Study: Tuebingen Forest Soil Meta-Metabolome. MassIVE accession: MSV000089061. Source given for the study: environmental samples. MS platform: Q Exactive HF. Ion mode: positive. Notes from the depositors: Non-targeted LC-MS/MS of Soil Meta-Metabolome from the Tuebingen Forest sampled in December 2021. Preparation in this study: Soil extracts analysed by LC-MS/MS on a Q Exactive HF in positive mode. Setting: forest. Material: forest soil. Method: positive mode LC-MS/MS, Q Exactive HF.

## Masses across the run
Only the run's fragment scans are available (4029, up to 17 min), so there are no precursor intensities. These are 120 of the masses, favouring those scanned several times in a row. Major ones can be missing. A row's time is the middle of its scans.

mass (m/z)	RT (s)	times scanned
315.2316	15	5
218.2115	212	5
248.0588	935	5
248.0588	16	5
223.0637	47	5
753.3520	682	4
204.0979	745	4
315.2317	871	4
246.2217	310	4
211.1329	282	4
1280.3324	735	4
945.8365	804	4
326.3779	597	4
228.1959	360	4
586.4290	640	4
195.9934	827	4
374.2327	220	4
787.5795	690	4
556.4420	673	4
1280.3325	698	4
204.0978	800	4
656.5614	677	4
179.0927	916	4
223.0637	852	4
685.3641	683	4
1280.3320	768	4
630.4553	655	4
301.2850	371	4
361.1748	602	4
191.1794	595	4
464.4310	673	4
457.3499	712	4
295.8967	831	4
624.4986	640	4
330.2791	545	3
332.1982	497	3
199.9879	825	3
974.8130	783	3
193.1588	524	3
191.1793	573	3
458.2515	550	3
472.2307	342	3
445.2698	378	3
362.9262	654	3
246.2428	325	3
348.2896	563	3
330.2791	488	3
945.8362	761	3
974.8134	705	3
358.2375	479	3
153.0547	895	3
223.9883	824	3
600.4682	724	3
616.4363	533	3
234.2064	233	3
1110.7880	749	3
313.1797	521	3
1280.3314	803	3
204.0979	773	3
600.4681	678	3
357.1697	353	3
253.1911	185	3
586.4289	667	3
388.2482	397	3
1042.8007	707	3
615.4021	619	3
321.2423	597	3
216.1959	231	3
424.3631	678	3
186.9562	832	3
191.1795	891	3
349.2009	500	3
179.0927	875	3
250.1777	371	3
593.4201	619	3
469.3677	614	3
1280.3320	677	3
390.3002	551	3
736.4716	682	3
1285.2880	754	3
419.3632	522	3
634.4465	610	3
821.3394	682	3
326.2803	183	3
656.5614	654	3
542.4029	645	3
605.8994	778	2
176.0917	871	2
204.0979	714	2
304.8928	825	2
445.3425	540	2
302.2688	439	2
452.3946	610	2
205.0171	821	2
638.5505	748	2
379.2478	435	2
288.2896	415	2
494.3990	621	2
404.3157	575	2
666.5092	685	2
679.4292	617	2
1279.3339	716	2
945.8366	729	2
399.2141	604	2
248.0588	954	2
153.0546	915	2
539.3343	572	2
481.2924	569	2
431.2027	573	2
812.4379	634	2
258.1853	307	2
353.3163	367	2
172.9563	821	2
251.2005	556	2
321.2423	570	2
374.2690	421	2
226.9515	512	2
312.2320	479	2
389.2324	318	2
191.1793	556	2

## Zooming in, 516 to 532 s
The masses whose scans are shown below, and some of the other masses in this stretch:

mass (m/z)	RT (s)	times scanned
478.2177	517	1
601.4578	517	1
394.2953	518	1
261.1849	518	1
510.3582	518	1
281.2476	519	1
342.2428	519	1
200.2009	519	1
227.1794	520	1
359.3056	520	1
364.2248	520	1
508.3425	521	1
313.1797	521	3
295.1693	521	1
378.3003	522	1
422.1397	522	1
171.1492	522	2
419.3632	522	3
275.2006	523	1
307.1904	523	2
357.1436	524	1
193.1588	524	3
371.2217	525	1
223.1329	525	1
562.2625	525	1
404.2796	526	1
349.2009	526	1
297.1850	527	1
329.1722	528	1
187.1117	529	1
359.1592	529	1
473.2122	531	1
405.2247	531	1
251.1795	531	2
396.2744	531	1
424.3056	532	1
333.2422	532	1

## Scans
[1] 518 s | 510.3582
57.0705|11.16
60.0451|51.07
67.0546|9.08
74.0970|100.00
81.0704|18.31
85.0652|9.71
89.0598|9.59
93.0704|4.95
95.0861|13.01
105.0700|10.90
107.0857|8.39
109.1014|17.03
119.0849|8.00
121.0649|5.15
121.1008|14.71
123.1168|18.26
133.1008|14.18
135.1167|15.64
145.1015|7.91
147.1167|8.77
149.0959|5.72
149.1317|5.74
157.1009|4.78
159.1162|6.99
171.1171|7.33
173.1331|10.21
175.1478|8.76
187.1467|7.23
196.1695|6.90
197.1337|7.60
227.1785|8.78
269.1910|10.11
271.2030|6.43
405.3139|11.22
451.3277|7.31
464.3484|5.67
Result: Tentative composition C32H48NO4+. Another ion of the same compound would help confirm this. (p = 0.82).
Assigned peaks:
- 269.1910 C19H25O+
- 197.1337 C15H17+
- 196.1695 C12H22NO+
- 175.1478 C13H19+
- 173.1331 C13H17+
- 171.1171 C13H15+
- 159.1162 C12H15+
- 157.1009 C12H13+
- 149.0959 C10H13O+
- 147.1167 C11H15+
- 145.1015 C11H13+
- 135.1167 C10H15+
- 123.1168 C9H15+
- 121.0649 C8H9O+
- 119.0849 C9H11+
- 109.1014 C8H13+
- 107.0857 C8H11+
- 105.0700 C8H9+
- 95.0861 C7H11+
- 93.0704 C7H9+
- 85.0652 C5H9O+
- 81.0704 C6H9+
- 74.0970 C4H12N+
- 67.0546 C5H7+
- 60.0451 C2H6NO+
- 57.0705 C4H9+

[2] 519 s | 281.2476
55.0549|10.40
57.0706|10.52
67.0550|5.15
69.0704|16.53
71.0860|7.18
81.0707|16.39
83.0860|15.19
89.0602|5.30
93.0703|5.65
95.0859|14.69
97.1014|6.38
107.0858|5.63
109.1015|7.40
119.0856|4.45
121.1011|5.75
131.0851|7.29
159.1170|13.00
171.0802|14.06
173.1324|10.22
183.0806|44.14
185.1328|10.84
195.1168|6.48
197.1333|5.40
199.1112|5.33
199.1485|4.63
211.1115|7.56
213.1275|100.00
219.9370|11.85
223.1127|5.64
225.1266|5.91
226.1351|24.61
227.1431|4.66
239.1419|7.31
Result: Tentative composition C18H33O2+. Much of the strong signal is not assigned to this ion.

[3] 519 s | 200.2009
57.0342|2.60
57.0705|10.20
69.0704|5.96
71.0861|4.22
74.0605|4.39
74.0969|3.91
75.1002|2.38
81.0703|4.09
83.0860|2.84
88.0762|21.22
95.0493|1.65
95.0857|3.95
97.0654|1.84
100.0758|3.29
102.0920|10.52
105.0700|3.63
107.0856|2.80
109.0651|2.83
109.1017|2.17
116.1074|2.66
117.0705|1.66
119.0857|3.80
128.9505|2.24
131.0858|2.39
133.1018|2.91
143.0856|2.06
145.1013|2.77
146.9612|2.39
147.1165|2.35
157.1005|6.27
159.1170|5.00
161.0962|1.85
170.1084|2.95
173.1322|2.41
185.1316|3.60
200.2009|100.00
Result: C12H26NO+; most likely C12H25NO as [M+H]+. No structure assigned. (p = 1.00).
Assigned peaks:
- 200.2009 C12H26NO+ precursor
- 116.1074 C6H14NO+ loss of C6H12
- 109.1017 C8H13+
- 107.0856 C8H11+
- 102.0920 C5H12NO+ loss of C7H14
- 100.0758 C5H10NO+
- 97.0654 C6H9O+
- 95.0857 C7H11+
- 88.0762 C4H10NO+
- 83.0860 C6H11+
- 81.0703 C6H9+
- 74.0969 C4H12N+
- 74.0605 C3H8NO+
- 71.0861 C5H11+
- 69.0704 C5H9+
- 57.0705 C4H9+
- 57.0342 C3H5O+

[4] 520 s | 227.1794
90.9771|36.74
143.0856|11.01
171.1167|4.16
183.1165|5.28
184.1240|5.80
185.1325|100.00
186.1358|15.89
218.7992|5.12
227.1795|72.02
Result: Tentative composition C17H23+. (p = 0.86).
Assigned peaks:
- 227.1795 C17H23+ precursor
- 185.1325 C14H17+ loss of C3H6
- 183.1165 C14H15+ loss of C3H8
- 171.1167 C13H15+ loss of C4H8
- 143.0856 C11H11+ loss of C6H12

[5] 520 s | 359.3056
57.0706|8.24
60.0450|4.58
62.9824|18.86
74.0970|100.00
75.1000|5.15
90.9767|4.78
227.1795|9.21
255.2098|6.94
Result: Tentative composition C23H39N2O+. (p = 0.64).
Assigned peaks:
- 227.1795 C17H23+
- 74.0970 C4H12N+
- 60.0450 C2H6NO+
- 57.0706 C4H9+

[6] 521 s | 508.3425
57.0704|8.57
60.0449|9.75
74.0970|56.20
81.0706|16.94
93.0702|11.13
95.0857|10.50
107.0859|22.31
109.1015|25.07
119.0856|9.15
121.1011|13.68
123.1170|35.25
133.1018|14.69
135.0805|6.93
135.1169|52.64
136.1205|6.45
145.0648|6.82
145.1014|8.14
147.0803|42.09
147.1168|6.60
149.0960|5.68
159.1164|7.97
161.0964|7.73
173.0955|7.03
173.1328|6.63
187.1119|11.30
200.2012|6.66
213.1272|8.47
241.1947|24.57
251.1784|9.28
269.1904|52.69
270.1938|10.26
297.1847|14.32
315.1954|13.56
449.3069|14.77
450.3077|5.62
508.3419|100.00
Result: Small ions: 173.1328 C13H17+, 149.0960 C10H13O+, 147.1168 C11H15+, 147.0803 C10H11O+, 145.1014 C11H13+, 145.0648 C10H9O+, 135.1169 C10H15+, 135.0805 C9H11O+, 123.1170 C9H15+, 119.0856 C9H11+, 109.1015 C8H13+, 107.0859 C8H11+, 95.0857 C7H11+, 93.0702 C7H9+, 74.0970 C4H12N+, 60.0449 C2H6NO+, 57.0704 C4H9+.

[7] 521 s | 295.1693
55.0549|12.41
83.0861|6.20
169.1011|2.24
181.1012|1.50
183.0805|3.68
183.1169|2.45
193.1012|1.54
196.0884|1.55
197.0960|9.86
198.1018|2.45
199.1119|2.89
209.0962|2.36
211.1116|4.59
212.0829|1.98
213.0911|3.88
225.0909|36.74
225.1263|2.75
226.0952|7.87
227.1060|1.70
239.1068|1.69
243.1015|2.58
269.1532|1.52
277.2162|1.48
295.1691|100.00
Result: The ion is C20H23O2+. (p = 0.99).
Assigned peaks:
- 295.1691 C20H23O2+ precursor
- 239.1068 C16H15O2+ loss of C4H8
- 225.0909 C15H13O2+ loss of C5H10
- 213.0911 C14H13O2+ loss of C6H10
- 211.1116 C15H15O+ loss of C5H8O
- 209.0962 C15H13O+ loss of C5H10O
- 199.1119 C14H15O+ loss of C6H8O
- 197.0960 C14H13O+ loss of C6H10O
- 193.1012 C15H13+
- 183.1169 C14H15+
- 183.0805 C13H11O+
- 181.1012 C14H13+
- 169.1011 C13H13+
- 83.0861 C6H11+
- 55.0549 C4H7+

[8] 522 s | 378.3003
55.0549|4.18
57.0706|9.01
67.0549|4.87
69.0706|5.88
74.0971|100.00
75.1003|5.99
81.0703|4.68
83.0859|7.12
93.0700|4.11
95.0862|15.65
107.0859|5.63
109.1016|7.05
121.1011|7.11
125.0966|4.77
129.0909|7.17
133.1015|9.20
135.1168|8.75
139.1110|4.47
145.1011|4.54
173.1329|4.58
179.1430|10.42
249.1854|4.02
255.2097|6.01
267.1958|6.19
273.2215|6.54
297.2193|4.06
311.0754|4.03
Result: The ion is C23H40NO3+. (p = 0.97).
Assigned peaks:
- 273.2215 C19H29O+
- 267.1958 C16H27O3+
- 249.1854 C16H25O2+
- 179.1430 C12H19O+
- 173.1329 C13H17+
- 145.1011 C11H13+
- 135.1168 C10H15+
- 129.0909 C7H13O2+
- 125.0966 C8H13O+
- 109.1016 C8H13+
- 107.0859 C8H11+
- 95.0862 C7H11+
- 93.0700 C7H9+
- 83.0859 C6H11+
- 81.0703 C6H9+
- 69.0706 C5H9+
- 67.0549 C5H7+
- 57.0706 C4H9+
- 55.0549 C4H7+

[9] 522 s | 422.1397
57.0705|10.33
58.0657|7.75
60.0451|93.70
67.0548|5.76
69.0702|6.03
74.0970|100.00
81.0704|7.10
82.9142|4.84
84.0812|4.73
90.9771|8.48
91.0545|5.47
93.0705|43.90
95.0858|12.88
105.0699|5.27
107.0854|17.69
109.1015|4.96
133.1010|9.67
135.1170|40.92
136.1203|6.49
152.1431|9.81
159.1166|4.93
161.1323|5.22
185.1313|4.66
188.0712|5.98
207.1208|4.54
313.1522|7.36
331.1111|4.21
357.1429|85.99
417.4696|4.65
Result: Small ions: 135.1170 C10H15+, 107.0854 C8H11+, 105.0699 C8H9+, 95.0858 C7H11+, 93.0705 C7H9+, 91.0545 C7H7+, 81.0704 C6H9+, 74.0970 C4H12N+, 69.0702 C5H9+, 67.0548 C5H7+, 58.0657 C3H8N+.

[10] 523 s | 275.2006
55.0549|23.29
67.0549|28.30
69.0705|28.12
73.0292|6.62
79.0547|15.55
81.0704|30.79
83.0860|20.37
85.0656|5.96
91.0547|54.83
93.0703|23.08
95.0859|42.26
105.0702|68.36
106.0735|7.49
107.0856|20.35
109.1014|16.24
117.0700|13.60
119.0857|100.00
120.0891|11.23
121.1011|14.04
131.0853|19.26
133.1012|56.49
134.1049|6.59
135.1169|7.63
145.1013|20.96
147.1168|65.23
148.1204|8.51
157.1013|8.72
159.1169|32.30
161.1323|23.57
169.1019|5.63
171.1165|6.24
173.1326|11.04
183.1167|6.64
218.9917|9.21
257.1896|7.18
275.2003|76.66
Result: The ion is C18H27O2+. (p = 1.00).
Assigned peaks:
- 275.2003 C18H27O2+ precursor
- 257.1896 C18H25O+ loss of H2O
- 173.1326 C13H17+
- 171.1165 C13H15+
- 161.1323 C12H17+
- 159.1169 C12H15+
- 157.1013 C12H13+
- 147.1168 C11H15+
- 145.1013 C11H13+
- 135.1169 C10H15+
- 131.0853 C10H11+
- 119.0857 C9H11+
- 117.0700 C9H9+
- 109.1014 C8H13+
- 107.0856 C8H11+
- 105.0702 C8H9+
- 95.0859 C7H11+
- 93.0703 C7H9+
- 91.0547 C7H7+
- 85.0656 C5H9O+
- 83.0860 C6H11+
- 81.0704 C6H9+
- 79.0547 C6H7+
- 73.0292 C3H5O2+
- 69.0705 C5H9+
- 67.0549 C5H7+
- 55.0549 C4H7+

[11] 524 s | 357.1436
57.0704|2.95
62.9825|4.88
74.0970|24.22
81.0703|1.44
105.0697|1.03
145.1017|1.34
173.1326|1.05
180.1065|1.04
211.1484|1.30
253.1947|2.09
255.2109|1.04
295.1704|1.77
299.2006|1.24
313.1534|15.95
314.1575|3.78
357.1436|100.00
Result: Precursor loses CO2 to 313.1534. Small ions: 145.1017 C11H13+, 81.0703 C6H9+, 74.0970 C4H12N+, 57.0704 C4H9+.

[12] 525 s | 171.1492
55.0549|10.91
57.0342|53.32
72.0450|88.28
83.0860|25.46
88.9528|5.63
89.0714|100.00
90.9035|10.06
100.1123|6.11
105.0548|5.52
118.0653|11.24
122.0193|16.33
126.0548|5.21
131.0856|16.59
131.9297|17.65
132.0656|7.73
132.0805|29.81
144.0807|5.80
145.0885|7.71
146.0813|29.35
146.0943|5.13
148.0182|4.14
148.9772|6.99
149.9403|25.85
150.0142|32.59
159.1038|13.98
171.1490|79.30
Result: C9H19N2O+; most likely C9H18N2O as [M+H]+. No structure assigned. (p = 0.72).
Assigned peaks:
- 171.1490 C9H19N2O+ precursor
- 100.1123 C6H14N+ loss of C3H5NO
- 89.0714 C3H9N2O+ loss of C6H10
- 83.0860 C6H11+ loss of C3H8N2O
- 72.0450 C3H6NO+ loss of C6H13N
- 57.0342 C3H5O+
- 55.0549 C4H7+

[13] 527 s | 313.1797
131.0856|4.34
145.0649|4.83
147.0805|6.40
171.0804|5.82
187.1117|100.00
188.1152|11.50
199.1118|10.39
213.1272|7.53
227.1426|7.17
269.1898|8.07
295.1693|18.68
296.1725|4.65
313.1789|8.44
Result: The ion is C20H25O3+. (p = 0.98).
Assigned peaks:
- 313.1789 C20H25O3+ precursor
- 295.1693 C20H23O2+ loss of H2O
- 269.1898 C19H25O+ loss of CO2
- 227.1426 C16H19O+ loss of C4H6O2
- 213.1272 C15H17O+
- 199.1118 C14H15O+
- 187.1117 C13H15O+
- 171.0804 C12H11O+
- 147.0805 C10H11O+
- 145.0649 C10H9O+
- 131.0856 C10H11+

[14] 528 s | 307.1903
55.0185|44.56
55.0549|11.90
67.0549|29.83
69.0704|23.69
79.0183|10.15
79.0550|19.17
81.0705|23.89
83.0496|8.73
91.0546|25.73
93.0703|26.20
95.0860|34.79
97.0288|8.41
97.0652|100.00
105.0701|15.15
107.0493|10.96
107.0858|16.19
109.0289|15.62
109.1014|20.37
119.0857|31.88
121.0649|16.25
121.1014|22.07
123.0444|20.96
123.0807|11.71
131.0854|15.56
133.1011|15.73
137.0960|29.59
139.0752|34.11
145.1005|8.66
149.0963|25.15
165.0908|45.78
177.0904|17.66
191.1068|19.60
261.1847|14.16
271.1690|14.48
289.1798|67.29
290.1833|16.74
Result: C18H27O4+; most likely C18H26O4 as [M+H]+. No structure assigned. (p = 0.72).
Assigned peaks:
- 289.1798 C18H25O3+ loss of H2O
- 271.1690 C18H23O2+ loss of 2 H2O
- 261.1847 C17H25O2+ loss of CH2O2
- 191.1068 C12H15O2+
- 165.0908 C10H13O2+
- 149.0963 C10H13O+
- 139.0752 C8H11O2+
- 137.0960 C9H13O+
- 131.0854 C10H11+
- 123.0807 C8H11O+
- 123.0444 C7H7O2+
- 121.0649 C8H9O+
- 119.0857 C9H11+
- 109.1014 C8H13+
- 109.0289 C6H5O2+
- 107.0858 C8H11+
- 107.0493 C7H7O+
- 105.0701 C8H9+
- 97.0652 C6H9O+
- 97.0288 C5H5O2+
- 95.0860 C7H11+
- 93.0703 C7H9+
- 91.0546 C7H7+
- 83.0496 C5H7O+
- 81.0705 C6H9+
- 79.0550 C6H7+
- 79.0183 C5H3O+
- 69.0704 C5H9+
- 67.0549 C5H7+
- 55.0549 C4H7+
- 55.0185 C3H3O+

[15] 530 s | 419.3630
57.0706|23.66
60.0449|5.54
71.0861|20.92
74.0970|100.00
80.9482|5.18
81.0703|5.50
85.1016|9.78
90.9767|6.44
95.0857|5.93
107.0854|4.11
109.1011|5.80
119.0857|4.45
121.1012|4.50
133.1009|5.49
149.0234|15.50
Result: Tentative formulas, best first: C26H47N2O2+, score 0.61. If right, neutral C26H46N2O2, [M+H]+. If C26H47N2O2+: assigned product ions: 119.0857 C9H11+, 109.1011 C8H13+, 107.0854 C8H11+, 95.0857 C7H11+, 85.1016 C6H13+, 81.0703 C6H9+, 74.0970 C4H12N+, 71.0861 C5H11+, 60.0449 C2H6NO+, 57.0706 C4H9+.

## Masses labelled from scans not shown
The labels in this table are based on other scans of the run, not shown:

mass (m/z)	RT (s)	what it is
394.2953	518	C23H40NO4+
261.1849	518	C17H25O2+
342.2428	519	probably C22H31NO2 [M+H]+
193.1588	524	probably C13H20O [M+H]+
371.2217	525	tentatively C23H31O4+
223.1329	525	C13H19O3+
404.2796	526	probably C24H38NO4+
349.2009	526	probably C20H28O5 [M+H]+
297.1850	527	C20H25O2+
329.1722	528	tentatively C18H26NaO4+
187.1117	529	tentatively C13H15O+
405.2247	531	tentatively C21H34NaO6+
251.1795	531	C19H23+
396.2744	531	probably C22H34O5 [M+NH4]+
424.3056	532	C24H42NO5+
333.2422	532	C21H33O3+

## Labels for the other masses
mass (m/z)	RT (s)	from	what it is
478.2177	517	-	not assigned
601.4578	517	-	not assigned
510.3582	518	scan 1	tentatively C32H48NO4+
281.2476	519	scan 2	tentatively C18H33O2+ (the spectrum may be mixed)
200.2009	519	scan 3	probably C12H25NO [M+H]+
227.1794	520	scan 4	tentatively C17H23+
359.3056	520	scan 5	tentatively C23H39N2O+
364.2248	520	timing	probably [M+Na]+ of the molecule that gives 342.2428 (C22H31NO2)
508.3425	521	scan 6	not assigned
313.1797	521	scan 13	C20H25O3+
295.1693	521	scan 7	C20H23O2+
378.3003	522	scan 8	C23H40NO3+
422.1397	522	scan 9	not assigned
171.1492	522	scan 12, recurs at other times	probably C9H18N2O [M+H]+ (perhaps background, or a peak's tail)
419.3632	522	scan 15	not assigned
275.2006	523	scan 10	C18H27O2+
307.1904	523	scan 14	probably C18H26O4 [M+H]+
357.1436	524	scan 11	not assigned
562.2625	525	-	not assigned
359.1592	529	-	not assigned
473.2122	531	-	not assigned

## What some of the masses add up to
- At 519 s, 2 masses probably come from one molecule, C22H31NO2: 342.2428 [M+H]+ and 364.2248 [M+Na]+.